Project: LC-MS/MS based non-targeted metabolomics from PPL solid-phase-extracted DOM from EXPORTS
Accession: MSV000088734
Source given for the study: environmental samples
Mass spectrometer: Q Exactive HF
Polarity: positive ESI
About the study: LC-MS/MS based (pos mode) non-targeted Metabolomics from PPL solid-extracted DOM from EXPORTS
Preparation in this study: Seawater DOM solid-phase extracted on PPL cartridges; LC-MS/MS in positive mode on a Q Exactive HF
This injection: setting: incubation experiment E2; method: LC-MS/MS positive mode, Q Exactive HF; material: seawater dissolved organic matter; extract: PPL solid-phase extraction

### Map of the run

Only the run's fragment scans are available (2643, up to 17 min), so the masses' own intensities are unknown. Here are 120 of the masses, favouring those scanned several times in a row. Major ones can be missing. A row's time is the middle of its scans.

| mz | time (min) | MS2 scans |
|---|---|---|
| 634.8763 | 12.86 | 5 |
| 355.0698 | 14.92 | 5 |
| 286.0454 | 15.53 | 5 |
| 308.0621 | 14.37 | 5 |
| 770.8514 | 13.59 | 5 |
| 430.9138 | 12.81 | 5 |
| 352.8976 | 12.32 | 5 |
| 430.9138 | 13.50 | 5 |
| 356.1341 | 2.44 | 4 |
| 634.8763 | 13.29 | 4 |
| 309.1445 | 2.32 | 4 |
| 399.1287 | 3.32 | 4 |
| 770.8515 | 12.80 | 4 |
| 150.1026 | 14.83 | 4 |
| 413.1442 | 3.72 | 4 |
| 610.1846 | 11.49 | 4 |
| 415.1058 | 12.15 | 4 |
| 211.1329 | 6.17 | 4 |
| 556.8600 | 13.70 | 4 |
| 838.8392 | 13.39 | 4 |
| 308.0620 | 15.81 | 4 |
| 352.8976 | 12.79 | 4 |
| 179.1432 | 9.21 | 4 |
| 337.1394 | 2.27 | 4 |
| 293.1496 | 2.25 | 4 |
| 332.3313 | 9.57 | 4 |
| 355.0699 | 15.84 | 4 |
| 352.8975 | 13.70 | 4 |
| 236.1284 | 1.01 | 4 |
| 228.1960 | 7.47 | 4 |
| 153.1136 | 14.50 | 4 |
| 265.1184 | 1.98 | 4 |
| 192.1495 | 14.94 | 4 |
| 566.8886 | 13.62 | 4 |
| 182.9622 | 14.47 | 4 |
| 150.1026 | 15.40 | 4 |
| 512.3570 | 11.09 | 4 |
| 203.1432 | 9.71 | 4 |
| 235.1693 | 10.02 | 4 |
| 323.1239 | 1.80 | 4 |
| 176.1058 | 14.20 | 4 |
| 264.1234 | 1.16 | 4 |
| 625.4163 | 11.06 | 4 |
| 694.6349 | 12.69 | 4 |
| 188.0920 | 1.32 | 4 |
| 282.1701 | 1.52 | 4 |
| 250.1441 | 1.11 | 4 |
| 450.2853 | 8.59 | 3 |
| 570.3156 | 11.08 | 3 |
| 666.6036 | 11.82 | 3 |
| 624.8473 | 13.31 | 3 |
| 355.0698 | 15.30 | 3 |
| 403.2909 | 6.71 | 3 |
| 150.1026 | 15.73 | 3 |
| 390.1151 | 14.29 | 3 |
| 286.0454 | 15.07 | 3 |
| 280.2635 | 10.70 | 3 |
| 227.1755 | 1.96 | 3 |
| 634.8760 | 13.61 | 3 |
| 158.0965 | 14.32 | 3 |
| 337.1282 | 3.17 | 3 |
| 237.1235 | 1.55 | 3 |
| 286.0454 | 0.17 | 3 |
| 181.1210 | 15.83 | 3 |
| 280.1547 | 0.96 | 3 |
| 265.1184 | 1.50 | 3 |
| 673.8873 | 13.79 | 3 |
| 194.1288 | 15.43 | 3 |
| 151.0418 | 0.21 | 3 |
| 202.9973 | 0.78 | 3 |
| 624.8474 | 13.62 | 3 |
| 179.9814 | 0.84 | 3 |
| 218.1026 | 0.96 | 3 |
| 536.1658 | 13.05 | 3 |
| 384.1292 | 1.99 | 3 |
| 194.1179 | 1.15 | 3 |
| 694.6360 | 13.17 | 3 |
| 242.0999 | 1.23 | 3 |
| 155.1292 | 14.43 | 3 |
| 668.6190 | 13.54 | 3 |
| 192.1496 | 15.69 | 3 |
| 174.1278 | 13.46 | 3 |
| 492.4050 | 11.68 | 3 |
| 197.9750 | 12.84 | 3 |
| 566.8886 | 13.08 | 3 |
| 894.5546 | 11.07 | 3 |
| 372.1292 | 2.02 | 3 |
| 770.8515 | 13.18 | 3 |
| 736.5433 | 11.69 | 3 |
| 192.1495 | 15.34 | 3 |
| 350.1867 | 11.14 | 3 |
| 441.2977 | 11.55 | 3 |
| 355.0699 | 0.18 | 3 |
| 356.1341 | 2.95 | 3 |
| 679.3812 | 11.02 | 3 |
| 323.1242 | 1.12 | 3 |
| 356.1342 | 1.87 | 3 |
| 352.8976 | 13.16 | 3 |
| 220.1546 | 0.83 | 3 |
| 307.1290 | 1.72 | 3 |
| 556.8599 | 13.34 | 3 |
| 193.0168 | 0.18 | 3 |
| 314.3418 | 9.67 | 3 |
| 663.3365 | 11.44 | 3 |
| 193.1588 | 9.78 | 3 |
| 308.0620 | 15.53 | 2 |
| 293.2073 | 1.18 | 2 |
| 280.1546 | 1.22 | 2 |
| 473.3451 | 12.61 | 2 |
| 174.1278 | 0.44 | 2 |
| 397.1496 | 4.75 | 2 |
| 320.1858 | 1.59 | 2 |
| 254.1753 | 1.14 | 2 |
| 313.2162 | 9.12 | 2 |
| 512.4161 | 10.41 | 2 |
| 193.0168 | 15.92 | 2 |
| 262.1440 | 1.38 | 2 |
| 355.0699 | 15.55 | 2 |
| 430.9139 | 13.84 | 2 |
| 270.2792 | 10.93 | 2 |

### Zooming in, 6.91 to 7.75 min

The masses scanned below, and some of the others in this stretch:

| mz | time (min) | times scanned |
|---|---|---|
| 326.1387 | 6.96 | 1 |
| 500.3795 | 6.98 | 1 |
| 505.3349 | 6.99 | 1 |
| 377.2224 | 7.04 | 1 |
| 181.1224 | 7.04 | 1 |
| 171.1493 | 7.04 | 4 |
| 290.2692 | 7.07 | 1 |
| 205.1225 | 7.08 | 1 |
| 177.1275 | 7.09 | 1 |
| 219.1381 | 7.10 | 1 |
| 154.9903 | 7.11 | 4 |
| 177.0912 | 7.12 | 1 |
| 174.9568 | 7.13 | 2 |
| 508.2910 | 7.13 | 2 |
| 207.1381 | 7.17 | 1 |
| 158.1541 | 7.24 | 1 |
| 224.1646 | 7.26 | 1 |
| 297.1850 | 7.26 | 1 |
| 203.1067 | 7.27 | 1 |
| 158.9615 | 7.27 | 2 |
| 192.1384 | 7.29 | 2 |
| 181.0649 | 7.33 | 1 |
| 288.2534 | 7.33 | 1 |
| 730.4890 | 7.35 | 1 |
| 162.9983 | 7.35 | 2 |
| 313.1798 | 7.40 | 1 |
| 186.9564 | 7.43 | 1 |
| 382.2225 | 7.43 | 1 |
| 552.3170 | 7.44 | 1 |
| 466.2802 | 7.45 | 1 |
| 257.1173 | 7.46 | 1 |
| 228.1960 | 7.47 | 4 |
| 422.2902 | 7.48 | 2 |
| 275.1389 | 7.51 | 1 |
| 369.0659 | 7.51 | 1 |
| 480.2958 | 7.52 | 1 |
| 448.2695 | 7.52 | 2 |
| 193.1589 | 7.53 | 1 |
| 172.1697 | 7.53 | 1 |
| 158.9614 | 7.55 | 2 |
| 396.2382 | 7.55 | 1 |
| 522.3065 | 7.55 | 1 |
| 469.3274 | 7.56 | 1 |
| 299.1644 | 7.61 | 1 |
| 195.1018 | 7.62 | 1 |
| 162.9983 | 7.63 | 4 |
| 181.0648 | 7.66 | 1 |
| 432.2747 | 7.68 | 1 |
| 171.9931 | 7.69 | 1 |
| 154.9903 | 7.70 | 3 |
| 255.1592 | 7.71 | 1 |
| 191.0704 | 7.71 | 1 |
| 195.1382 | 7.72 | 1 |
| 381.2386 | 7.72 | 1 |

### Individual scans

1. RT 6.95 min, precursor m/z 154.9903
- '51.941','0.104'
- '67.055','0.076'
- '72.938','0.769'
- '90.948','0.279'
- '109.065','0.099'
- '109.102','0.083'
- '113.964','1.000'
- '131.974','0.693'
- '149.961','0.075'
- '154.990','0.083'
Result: Likely inorganic or metal-containing ion. (p = 0.80)

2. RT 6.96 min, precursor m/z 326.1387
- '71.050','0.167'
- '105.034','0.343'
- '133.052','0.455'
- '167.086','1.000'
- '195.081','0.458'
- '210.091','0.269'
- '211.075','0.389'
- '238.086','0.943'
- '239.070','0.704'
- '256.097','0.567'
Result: Ion C19H20NO4+, likely [M+H]+ of C19H19NO4; structure open. (p = 0.85).
Peaks: 256.097 = C15H14NO3+ (loss of C4H6O); 239.070 = C15H11O3+ (loss of C4H9NO); 238.086 = C15H12NO2+ (loss of C4H8O2); 211.075 = C14H11O2+ (loss of C5H9NO2); 195.081 = C14H11O+ (loss of C5H9NO3); 167.086 = C13H11+ (loss of C6H9NO4); 133.052 = C8H7NO+•; 105.034 = C7H5O+; 71.050 = C4H7O+

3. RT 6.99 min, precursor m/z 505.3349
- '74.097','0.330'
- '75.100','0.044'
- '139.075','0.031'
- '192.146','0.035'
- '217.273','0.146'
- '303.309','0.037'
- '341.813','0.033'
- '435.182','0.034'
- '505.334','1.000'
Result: The ion is C24H50NaO9+. This ion alone may not settle the call.

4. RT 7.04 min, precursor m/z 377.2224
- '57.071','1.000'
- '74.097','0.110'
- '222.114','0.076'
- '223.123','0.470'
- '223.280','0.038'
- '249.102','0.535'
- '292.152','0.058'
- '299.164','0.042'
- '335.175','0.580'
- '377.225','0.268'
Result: Tentative composition C24H29N2O2+. (p = 0.87).
Peaks: 377.225 = C24H29N2O2+ precursor; 249.102 = C16H13N2O+ (loss of C8H16O); 223.123 = C15H15N2+ (loss of C9H14O2); 74.097 = C4H12N+; 57.071 = C4H9+

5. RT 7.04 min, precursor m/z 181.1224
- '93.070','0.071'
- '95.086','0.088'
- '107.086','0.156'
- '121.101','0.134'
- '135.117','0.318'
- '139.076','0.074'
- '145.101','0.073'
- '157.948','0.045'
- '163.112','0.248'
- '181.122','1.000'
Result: [M+H]+ of C11H16O2, probably Dihydroactinidiolide, CC1(C)CCCC2(C)OC(=O)C=C12. (p = 0.83).
Peaks: 181.122 = C11H17O2+ precursor; 163.112 = C11H15O+ (loss of H2O); 145.101 = C11H13+ (loss of 2 H2O); 139.076 = C8H11O2+ (loss of C3H6); 135.117 = C10H15+ (loss of CH2O2); 121.101 = C9H13+ (loss of C2H4O2); 107.086 = C8H11+ (loss of C3H6O2); 95.086 = C7H11+ (loss of C4H6O2); 93.070 = C7H9+ (loss of C4H8O2)
Candidates for C11H16O2 [M+H]+, with the chance of each: Dihydroactinidiolide, CC1(C)CCCC2(C)OC(=O)C=C12 83%; not listed 17%

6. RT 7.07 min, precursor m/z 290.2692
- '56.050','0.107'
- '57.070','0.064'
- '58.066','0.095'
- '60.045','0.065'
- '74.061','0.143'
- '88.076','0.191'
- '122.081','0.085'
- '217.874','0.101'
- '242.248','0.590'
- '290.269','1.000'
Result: Ion C16H36NO3+, likely [M+H]+ of C16H35NO3; structure open. (p = 0.88).
Peaks: 290.269 = C16H36NO3+ precursor; 242.248 = C15H32NO+ (loss of CH4O2); 122.081 = C4H12NO3+ (loss of C12H24); 88.076 = C4H10NO+; 74.061 = C3H8NO+; 60.045 = C2H6NO+; 58.066 = C3H8N+; 57.070 = C4H9+; 56.050 = C3H6N+
Candidates for C16H35NO3 [M+H]+, with the chance of each: N,N-bis(2-hydroxyethyl)dodecan-1-amine oxide, CCCCCCCCCCCC[N+]([O-])(CCO)CCO 49%; not listed 51%

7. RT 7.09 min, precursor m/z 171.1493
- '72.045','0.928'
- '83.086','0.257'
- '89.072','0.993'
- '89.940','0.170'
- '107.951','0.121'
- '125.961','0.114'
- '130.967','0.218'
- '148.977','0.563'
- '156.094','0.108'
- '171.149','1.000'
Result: Ion C9H19N2O+, likely [M+H]+ of C9H18N2O; structure open. (p = 0.88).
Peaks: 171.149 = C9H19N2O+ precursor; 89.072 = C3H9N2O+ (loss of C6H10); 83.086 = C6H11+ (loss of C3H8N2O); 72.045 = C3H6NO+ (loss of C6H13N)
Candidates for C9H18N2O [M+H]+, with the chance of each: 3-Cyclohexyl-1,1-dimethylurea, CN(C)C(=O)NC1CCCCC1 49%; not listed 51%

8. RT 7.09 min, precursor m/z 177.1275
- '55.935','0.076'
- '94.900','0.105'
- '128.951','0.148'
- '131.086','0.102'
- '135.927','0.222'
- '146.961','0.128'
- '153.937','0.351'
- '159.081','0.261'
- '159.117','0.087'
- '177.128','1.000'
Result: Ion C12H17O+, likely [M+H]+ of C12H16O; structure open.

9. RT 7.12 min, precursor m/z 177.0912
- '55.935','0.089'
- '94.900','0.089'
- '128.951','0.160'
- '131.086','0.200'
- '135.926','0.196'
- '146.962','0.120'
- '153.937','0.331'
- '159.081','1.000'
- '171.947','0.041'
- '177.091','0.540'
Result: Ion C11H13O2+, likely [M+H]+ of C11H12O2; structure open. (p = 0.85).
Peaks: 177.091 = C11H13O2+ precursor; 159.081 = C11H11O+ (loss of H2O); 131.086 = C10H11+ (loss of CH2O2)

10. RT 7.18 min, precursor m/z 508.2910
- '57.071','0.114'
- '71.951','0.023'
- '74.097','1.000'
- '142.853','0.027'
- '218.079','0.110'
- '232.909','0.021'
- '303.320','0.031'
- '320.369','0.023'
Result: Tentative composition C27H42NO8+. This scan alone may not settle the call. (p = 0.70).
Peaks: 74.097 = C4H12N+; 57.071 = C4H9+

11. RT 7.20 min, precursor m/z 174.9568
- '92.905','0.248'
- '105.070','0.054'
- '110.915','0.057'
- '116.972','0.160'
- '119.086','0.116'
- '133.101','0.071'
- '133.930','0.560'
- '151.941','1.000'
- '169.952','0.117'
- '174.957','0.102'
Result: Likely inorganic or metal-containing ion. (p = 0.80)

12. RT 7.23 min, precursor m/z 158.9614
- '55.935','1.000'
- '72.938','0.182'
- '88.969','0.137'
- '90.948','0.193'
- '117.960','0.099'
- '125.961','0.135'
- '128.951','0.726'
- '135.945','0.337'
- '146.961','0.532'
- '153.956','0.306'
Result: Likely salt cluster ion. (p = 0.80)

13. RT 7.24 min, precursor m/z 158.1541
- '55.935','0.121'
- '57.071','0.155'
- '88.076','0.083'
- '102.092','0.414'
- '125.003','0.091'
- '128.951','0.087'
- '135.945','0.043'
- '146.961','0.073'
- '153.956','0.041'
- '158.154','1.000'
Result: Ion C9H20NO+, likely [M+H]+ of C9H19NO; structure open. (p = 0.88).
Peaks: 158.154 = C9H20NO+ precursor; 102.092 = C5H12NO+ (loss of C4H8); 88.076 = C4H10NO+ (loss of C5H10); 57.071 = C4H9+ (loss of C5H11NO)
Candidates for C9H19NO [M+H]+, with the chance of each: 3-methyl-N-(2-methylpropyl)butanamide, CC(C)CNC(=O)CC(C)C 6%; N-(2-methylpropyl)pentanamide, CCCCC(=O)NCC(C)C 6%; N,N-dibutylformamide, CCCCN(C=O)CCCC 5%; not listed 83%

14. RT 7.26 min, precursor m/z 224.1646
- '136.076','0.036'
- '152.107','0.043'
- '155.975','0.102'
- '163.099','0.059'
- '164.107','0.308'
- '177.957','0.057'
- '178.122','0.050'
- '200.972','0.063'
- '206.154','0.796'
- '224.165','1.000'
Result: Ion C13H22NO2+, likely [M+H]+ of C13H21NO2; structure open. (p = 0.85).
Peaks: 224.165 = C13H22NO2+ precursor; 206.154 = C13H20NO+ (loss of H2O); 178.122 = C11H16NO+ (loss of C2H6O); 164.107 = C10H14NO+ (loss of C3H8O); 152.107 = C9H14NO+ (loss of C4H8O); 136.076 = C8H10NO+ (loss of C5H12O)

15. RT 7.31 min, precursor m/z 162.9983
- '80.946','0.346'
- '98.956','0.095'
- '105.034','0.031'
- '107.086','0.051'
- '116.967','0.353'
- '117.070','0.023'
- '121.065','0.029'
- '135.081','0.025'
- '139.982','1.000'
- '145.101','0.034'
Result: Likely inorganic or metal-containing ion. (p = 0.80)

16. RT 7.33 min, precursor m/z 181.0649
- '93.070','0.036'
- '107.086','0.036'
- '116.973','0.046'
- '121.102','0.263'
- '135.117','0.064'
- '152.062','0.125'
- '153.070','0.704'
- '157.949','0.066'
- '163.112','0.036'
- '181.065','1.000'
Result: Tentative composition C13H9O+. This scan alone may not settle the call. (p = 0.85).
Peaks: 181.065 = C13H9O+ precursor; 153.070 = C12H9+ (loss of CO); 152.062 = C12H8+•
Candidates, with the chance of each: Fluorenone, O=C1c2ccccc2-c2ccccc21 as [M+H]+ 16%; 4-phenylbenzoic-acid, O=C(O)c1ccc(-c2ccccc2)cc1 as [M+H-H2O]+ 3%; not listed 81%

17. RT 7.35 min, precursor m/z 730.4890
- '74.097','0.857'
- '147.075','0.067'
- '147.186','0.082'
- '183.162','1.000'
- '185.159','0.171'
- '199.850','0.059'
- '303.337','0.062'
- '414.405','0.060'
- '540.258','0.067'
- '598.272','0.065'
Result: Small ions: 74.097 C4H12N+. Ranked ion formulas (unconfirmed): C42H68NO9+, score 0.41.

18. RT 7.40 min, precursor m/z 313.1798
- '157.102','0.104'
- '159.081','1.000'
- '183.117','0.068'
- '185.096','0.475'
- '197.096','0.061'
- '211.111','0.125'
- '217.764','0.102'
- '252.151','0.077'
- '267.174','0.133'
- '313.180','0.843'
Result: Ion C20H25O3+, likely [M+H]+ of C20H24O3; structure open. (p = 0.80).
Peaks: 313.180 = C20H25O3+ precursor; 267.174 = C19H23O+ (loss of CH2O2); 197.096 = C14H13O+ (loss of C6H12O2); 185.096 = C13H13O+ (loss of C7H12O2); 183.117 = C14H15+ (loss of C6H10O3); 159.081 = C11H11O+ (loss of C9H14O2); 157.102 = C12H13+ (loss of C8H12O3)
Candidates, with the chance of each: C=C(C)c1ccc2c(c1)C(=O)CC1C(C)(C(=O)O)CCCC21C as [M+H]+ (in silico) 9%; 15-Hydroxy-7-oxodehydroabietic acid, CC(C)(O)c1ccc2c(c1)C(=O)CC1C(C)(C(=O)O)CCCC21C as [M+H-H2O]+ 8%; not listed 83%

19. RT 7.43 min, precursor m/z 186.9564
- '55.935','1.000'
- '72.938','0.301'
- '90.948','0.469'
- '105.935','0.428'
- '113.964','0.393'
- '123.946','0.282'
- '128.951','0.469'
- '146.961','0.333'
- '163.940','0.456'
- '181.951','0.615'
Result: Likely inorganic or metal-containing ion. (p = 0.80)

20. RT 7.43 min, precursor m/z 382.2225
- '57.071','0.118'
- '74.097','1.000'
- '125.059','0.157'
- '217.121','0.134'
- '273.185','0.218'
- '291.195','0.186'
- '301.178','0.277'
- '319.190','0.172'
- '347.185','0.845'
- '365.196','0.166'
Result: The ion is C20H32NO6+.

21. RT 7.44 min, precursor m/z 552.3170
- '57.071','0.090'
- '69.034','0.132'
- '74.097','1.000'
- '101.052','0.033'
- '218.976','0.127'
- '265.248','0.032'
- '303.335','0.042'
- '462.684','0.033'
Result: Small ions: 74.097 C4H12N+, 69.034 C4H5O+, 57.071 C4H9+.

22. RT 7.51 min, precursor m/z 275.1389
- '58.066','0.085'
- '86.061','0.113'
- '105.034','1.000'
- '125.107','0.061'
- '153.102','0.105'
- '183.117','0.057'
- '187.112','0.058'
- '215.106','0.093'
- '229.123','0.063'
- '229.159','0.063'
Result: Tentative composition C15H19N2O3+. This ion alone may not settle the call. (p = 0.75).
Peaks: 215.106 = C14H15O2+ (loss of CH4N2O); 187.112 = C13H15O+ (loss of C2H4N2O2); 183.117 = C14H15+ (loss of CH4N2O3); 153.102 = C8H13N2O+ (loss of C7H6O2); 125.107 = C7H13N2+ (loss of C8H6O3); 105.034 = C7H5O+ (loss of C8H14N2O2); 86.061 = C4H8NO+ (loss of C11H11NO2); 58.066 = C3H8N+

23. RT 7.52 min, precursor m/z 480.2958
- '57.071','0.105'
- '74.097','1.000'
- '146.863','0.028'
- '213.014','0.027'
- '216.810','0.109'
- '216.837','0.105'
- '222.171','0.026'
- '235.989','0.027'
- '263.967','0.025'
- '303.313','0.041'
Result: Tentative composition C26H42NO7+. This ion alone may not settle the call. (p = 0.77).
Peaks: 74.097 = C4H12N+; 57.071 = C4H9+

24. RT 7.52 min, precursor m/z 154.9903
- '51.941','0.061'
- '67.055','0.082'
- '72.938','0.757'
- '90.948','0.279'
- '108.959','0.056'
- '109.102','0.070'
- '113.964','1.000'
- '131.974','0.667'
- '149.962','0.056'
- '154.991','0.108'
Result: Likely inorganic or metal-containing ion. (p = 0.80)

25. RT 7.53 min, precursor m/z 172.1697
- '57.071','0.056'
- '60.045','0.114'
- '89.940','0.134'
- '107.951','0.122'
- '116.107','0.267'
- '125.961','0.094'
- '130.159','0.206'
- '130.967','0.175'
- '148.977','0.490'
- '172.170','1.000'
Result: The ion is C10H22NO+.

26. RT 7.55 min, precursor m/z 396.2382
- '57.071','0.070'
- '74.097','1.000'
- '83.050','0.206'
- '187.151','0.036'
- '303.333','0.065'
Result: Tentative composition C21H34NO6+. This scan alone may not settle the call. (p = 0.73).
Peaks: 83.050 = C5H7O+; 74.097 = C4H12N+; 57.071 = C4H9+

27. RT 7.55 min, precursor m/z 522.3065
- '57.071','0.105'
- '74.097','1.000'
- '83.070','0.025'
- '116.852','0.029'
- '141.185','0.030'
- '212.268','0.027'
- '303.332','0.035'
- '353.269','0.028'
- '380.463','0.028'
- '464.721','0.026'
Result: Tentative composition C28H44NO8+. (p = 0.56).
Peaks: 74.097 = C4H12N+; 57.071 = C4H9+

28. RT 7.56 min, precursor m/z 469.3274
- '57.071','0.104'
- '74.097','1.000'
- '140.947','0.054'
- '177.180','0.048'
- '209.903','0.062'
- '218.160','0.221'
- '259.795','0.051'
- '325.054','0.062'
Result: Tentative composition C25H45N2O6+. (p = 0.52).
Peaks: 74.097 = C4H12N+; 57.071 = C4H9+

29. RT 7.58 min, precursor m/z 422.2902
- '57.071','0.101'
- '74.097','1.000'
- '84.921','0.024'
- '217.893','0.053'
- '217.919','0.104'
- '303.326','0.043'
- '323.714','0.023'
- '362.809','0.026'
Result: Ranked ion formulas (unconfirmed): C24H40NO5+, score 0.61. Assuming C24H40NO5+: assigned product ions: 74.097 C4H12N+, 57.071 C4H9+.

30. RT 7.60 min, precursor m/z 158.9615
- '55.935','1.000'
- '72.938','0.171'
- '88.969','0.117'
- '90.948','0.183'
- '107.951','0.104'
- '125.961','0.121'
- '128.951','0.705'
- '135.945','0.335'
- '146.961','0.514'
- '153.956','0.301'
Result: Likely salt cluster ion. (p = 0.80)

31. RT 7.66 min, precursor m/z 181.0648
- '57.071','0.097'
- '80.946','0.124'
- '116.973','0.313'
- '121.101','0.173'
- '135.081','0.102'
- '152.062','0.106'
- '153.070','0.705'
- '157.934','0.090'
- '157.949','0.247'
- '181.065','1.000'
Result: Tentative composition C13H9O+.

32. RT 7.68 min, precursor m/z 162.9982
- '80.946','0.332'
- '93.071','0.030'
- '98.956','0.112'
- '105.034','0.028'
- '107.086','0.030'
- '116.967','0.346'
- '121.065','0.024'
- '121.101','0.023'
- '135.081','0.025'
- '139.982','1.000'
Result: Likely inorganic or metal-containing ion. (p = 0.80)

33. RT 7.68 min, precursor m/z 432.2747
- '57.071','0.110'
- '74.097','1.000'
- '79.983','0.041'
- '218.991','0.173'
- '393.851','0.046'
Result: Ranked ion formulas (unconfirmed): C25H38NO5+, score 0.64. Assuming C25H38NO5+: assigned ions: 74.097 C4H12N+, 57.071 C4H9+.

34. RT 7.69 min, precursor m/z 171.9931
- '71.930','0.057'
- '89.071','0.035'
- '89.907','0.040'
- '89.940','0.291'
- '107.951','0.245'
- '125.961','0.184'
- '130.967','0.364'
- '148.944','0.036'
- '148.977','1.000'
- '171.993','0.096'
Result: Likely inorganic or metal-containing ion. (p = 0.80)

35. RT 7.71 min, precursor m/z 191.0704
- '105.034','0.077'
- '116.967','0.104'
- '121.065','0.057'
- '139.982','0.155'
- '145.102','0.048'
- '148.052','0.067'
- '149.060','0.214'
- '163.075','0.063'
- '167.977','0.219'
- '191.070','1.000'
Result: Tentative composition C11H11O3+. This scan alone may not settle the call.

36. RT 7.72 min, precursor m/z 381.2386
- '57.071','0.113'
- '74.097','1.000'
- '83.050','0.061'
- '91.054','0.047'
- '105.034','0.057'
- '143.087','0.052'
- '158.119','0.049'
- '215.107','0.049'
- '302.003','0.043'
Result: Ranked ion formulas (unconfirmed): C20H33N2O5+, score 0.85. The first would be C20H32N2O5 as [M+H]+. Assuming C20H33N2O5+: assigned ions: 105.034 C7H5O+, 91.054 C7H7+, 83.050 C5H7O+, 74.097 C4H12N+, 57.071 C4H9+.

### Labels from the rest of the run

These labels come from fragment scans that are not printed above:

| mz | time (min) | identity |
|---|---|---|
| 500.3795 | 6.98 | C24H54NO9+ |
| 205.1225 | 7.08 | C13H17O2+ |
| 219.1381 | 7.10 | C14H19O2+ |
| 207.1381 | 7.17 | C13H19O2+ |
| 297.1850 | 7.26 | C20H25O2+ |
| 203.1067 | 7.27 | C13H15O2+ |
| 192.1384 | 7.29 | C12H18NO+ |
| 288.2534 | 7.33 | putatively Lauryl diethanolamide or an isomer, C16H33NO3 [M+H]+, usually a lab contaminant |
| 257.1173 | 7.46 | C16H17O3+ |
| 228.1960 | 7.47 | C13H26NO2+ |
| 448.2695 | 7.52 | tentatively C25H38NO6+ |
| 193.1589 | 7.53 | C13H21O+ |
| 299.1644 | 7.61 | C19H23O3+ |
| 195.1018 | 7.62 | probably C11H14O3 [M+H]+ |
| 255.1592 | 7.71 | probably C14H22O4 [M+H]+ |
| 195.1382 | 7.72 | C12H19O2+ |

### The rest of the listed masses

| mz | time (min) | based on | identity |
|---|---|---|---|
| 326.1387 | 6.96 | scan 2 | probably C19H19NO4 [M+H]+ |
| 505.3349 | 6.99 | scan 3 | probably C24H50NaO9+ |
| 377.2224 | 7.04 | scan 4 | tentatively C24H29N2O2+ |
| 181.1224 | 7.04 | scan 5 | likely Dihydroactinidiolide, C11H16O2 [M+H]+ |
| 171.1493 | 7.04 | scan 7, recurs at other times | probably C9H18N2O [M+H]+ (perhaps background, or a peak's tail) |
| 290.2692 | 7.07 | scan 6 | probably C16H35NO3 [M+H]+ |
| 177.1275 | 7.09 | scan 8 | probably C12H16O [M+H]+ |
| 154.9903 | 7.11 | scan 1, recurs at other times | probably an inorganic or metal-containing ion (perhaps background, or a peak's tail) |
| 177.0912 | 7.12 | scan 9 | probably C11H12O2 [M+H]+ |
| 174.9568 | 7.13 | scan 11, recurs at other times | probably an inorganic or metal-containing ion (perhaps background, or a peak's tail) |
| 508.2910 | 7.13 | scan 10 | tentatively C27H42NO8+ |
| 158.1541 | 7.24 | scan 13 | probably C9H19NO [M+H]+ |
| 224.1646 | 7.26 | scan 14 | probably C13H21NO2 [M+H]+ |
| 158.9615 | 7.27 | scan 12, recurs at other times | probably a salt cluster ion (perhaps background, or a peak's tail) |
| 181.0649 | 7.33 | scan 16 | tentatively C13H9O+ |
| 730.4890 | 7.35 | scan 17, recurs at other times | unlabelled (perhaps background, or a peak's tail) |
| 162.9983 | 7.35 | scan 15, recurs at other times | probably an inorganic or metal-containing ion (perhaps background, or a peak's tail) |
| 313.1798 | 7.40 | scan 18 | probably C20H24O3 [M+H]+ |
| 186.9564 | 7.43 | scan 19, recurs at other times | probably an inorganic or metal-containing ion (perhaps background, or a peak's tail) |
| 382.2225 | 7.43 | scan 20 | probably C20H32NO6+ |
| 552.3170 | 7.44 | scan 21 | unlabelled |
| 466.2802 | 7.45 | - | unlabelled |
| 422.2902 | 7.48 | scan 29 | unlabelled |
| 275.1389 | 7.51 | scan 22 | tentatively C15H19N2O3+ |
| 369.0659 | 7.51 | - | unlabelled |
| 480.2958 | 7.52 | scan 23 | tentatively C26H42NO7+ |
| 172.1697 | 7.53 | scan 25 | probably C10H22NO+ |
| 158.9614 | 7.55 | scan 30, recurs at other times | probably a salt cluster ion (perhaps background, or a peak's tail) |
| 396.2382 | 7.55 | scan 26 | tentatively C21H34NO6+ |
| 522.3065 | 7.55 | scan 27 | tentatively C28H44NO8+ |
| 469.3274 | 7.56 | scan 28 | tentatively C25H45N2O6+ |
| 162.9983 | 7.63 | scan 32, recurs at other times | probably an inorganic or metal-containing ion (perhaps background, or a peak's tail) |
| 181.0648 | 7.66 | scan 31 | tentatively C13H9O+ |
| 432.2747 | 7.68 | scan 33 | unlabelled |
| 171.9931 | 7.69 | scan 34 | probably an inorganic or metal-containing ion |
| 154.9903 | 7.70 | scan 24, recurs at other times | probably an inorganic or metal-containing ion (perhaps background, or a peak's tail) |
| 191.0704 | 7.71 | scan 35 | tentatively C11H11O3+ |
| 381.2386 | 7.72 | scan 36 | unlabelled |